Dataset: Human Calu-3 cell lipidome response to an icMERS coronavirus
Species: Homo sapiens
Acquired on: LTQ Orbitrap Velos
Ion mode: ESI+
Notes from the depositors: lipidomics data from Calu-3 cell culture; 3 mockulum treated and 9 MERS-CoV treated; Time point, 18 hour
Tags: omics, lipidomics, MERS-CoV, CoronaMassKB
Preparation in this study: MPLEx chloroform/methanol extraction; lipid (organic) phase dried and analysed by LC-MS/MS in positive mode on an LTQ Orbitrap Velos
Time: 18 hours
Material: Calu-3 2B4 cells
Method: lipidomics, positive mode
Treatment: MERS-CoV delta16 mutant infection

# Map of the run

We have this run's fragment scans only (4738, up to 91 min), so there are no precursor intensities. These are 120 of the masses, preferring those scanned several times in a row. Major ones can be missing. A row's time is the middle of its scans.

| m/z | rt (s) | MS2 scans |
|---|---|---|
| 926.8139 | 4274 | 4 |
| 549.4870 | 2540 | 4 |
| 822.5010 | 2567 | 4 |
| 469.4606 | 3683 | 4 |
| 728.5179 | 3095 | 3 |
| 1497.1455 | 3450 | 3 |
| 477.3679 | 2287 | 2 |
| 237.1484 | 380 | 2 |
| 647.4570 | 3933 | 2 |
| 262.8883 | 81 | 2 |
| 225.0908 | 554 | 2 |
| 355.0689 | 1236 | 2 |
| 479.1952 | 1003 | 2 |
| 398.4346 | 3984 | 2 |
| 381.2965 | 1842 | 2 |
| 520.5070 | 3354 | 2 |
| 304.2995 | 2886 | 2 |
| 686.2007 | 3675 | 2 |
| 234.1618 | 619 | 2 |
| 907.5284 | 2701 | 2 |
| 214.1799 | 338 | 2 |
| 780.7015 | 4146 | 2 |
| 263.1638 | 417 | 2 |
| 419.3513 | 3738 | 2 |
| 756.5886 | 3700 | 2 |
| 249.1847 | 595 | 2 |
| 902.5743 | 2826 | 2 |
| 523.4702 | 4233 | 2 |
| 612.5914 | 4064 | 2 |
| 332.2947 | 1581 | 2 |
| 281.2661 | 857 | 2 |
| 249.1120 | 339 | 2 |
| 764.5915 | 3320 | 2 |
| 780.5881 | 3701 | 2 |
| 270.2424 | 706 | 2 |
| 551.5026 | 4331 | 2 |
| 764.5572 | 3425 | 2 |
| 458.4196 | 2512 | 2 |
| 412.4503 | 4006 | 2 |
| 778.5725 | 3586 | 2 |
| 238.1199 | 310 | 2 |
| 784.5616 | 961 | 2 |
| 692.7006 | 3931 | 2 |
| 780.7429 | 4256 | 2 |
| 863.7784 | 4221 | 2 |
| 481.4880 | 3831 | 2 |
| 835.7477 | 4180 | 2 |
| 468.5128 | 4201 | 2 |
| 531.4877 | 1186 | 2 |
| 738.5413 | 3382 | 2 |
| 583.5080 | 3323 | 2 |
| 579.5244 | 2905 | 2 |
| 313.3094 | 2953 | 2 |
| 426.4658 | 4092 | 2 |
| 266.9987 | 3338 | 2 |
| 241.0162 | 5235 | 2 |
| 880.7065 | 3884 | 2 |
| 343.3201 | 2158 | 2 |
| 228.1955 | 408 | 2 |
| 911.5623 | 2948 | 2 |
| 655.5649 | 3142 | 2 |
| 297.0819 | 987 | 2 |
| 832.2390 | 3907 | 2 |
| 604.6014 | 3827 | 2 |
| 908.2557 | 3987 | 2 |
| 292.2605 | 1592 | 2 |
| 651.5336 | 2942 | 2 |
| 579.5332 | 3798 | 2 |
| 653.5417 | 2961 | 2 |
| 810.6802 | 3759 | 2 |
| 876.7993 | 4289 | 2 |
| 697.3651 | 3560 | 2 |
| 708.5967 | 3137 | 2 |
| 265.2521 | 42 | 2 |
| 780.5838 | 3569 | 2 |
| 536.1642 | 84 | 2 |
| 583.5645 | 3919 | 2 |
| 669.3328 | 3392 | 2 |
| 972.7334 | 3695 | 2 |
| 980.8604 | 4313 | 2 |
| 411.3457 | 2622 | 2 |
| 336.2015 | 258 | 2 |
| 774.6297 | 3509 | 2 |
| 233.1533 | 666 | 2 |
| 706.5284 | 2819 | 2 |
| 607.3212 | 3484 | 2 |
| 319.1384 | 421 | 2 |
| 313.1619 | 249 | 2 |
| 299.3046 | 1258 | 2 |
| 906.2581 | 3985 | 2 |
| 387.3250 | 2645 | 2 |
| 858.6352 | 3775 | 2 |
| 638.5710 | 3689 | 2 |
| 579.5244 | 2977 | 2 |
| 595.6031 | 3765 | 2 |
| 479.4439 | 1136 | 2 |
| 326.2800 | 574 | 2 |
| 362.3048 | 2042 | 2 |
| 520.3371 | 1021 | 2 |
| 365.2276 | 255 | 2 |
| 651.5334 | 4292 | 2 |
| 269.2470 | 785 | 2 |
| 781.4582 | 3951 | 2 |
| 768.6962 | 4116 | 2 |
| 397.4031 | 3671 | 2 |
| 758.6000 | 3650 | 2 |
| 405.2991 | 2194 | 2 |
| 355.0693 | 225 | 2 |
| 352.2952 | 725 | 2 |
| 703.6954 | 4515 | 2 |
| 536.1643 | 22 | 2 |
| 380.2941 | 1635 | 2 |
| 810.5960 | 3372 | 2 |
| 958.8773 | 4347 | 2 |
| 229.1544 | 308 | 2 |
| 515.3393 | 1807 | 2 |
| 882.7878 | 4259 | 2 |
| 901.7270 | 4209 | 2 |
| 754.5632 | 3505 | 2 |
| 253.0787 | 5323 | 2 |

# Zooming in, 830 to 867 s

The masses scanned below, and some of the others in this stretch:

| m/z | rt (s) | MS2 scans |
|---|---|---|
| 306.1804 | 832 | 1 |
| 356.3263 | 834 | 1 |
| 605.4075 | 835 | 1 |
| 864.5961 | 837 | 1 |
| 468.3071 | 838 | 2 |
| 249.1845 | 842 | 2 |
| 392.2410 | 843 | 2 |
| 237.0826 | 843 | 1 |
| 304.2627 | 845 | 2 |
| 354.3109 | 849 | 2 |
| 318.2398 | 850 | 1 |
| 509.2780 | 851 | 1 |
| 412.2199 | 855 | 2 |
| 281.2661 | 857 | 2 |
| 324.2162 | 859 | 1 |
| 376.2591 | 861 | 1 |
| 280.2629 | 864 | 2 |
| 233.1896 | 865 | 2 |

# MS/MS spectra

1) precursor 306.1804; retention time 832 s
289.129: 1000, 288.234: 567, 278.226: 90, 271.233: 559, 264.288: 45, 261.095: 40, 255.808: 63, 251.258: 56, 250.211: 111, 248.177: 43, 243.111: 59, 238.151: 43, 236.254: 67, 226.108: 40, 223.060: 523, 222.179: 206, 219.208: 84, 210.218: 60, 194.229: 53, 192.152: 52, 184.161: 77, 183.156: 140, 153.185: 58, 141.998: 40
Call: Best ion formula, uncertain: C16H24N3O3+. A better scan would help confirm this. Some main peaks are unassigned, so the spectrum may be mixed.

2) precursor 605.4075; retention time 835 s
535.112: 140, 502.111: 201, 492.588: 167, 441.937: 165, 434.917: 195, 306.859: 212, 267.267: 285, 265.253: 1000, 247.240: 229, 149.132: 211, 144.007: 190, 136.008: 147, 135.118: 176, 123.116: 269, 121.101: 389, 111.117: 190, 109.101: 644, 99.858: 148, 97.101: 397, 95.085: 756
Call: Small ions: 149.132 C11H17+, 123.116 C9H15+, 121.101 C9H13+, 111.117 C8H15+, 109.101 C8H13+, 97.101 C7H13+, 95.085 C7H11+.

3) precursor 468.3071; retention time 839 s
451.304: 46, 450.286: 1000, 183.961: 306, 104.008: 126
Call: Ion formula C22H47NO7P+; adduct and structure open. A better scan would help confirm this. Some main peaks are unassigned, so the spectrum may be mixed.

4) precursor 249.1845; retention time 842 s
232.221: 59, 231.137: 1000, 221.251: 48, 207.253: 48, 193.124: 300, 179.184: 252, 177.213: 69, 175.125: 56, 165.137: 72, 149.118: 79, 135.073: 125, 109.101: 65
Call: Best ion formula, uncertain: C16H25O2+. Some main peaks are unassigned, so the spectrum may be mixed.

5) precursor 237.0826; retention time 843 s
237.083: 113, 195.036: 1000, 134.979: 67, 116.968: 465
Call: Likely inorganic or metal-containing ion. Confidence 0.93.

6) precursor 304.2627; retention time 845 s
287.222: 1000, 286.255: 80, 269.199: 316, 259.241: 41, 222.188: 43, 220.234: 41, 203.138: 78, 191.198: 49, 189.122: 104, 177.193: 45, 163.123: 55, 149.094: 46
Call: Best ion formula, uncertain: C20H34NO+.

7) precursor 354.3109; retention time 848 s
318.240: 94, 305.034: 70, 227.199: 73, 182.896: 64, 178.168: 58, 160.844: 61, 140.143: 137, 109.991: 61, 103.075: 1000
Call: Likely siloxane background ion. A better scan would help confirm this. Confidence 0.93.

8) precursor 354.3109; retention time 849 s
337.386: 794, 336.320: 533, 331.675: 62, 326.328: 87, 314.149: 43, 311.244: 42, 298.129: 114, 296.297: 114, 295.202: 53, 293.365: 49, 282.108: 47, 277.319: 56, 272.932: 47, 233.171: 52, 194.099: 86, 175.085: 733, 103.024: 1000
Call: Likely siloxane background ion. A better scan would help confirm this. Confidence 0.93.

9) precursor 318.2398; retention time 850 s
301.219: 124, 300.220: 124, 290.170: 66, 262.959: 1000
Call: Ion formula C18H33NNaO2+; adduct and structure open. Another ion of the same compound would help confirm this. Some main peaks are unassigned, so the spectrum may be mixed.

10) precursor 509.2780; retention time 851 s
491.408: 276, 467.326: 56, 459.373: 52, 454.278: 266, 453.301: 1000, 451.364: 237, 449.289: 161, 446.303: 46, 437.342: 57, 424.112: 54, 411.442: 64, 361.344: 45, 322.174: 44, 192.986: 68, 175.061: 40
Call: Ion formula C29H43NaO4P+; adduct and structure open. Another ion of the same compound would help confirm this.

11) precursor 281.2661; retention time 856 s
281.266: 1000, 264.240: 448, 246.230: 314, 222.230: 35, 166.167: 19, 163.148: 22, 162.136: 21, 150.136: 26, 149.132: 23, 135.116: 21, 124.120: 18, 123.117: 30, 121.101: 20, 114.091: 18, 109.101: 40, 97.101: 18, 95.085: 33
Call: Ion formula C18H34NO+; adduct and structure open. The selected precursor is its M+1 isotope peak.

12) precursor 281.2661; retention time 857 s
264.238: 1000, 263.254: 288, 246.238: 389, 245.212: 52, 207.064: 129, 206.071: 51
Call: Best ion formula, uncertain: C18H34NO+. The selected precursor is its M+1 isotope peak.

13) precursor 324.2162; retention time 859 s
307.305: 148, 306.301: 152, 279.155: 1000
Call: Best ion formula, uncertain: C18H30NO4+. Some main peaks are unassigned, so the spectrum may be mixed.

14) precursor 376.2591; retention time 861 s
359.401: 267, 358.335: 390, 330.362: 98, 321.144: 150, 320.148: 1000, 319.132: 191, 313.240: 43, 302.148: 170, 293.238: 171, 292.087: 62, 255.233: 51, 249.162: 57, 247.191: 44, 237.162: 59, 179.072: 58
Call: Best ion formula, uncertain: C21H34N3O3+. A better scan would help confirm this. Some main peaks are unassigned, so the spectrum may be mixed.

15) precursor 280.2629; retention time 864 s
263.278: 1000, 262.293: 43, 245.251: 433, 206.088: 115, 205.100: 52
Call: Best ion formula, uncertain: C18H34NO+. Another ion of the same compound would help confirm this. Some main peaks are unassigned, so the spectrum may be mixed.

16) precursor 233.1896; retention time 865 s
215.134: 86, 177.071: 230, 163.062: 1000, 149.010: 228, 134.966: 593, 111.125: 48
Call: Ion formula C16H25O+; adduct and structure open. A better scan would help confirm this. Some main peaks are unassigned, so the spectrum may be mixed.

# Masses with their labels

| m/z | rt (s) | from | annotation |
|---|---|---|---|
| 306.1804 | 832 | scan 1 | tentatively C16H24N3O3+ (the spectrum may be mixed) |
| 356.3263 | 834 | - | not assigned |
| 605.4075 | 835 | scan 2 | not assigned |
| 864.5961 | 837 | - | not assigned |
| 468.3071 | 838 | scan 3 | probably C22H47NO7P+ (the spectrum may be mixed) |
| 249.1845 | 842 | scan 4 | tentatively C16H25O2+ (the spectrum may be mixed) |
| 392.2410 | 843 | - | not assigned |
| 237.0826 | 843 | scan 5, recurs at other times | probably an inorganic or metal-containing ion (perhaps background, or a peak's tail) |
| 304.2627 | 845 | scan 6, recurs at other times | tentatively C20H34NO+ (perhaps background, or a peak's tail) |
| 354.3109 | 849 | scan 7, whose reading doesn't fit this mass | not assigned |
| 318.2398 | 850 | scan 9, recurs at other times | probably C18H33NNaO2+ (the spectrum may be mixed) (perhaps background, or a peak's tail) |
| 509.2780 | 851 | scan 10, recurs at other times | probably C29H43NaO4P+ (perhaps background, or a peak's tail) |
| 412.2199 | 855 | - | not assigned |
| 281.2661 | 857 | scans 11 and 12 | perhaps an isotope peak of C18H34NO+ |
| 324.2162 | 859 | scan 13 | tentatively C18H30NO4+ (the spectrum may be mixed) |
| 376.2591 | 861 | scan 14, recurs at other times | tentatively C21H34N3O3+ (the spectrum may be mixed) (perhaps background, or a peak's tail) |
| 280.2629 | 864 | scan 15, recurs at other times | tentatively C18H34NO+ (the spectrum may be mixed) (perhaps background, or a peak's tail) |
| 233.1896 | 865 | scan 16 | probably C16H25O+ (the spectrum may be mixed) |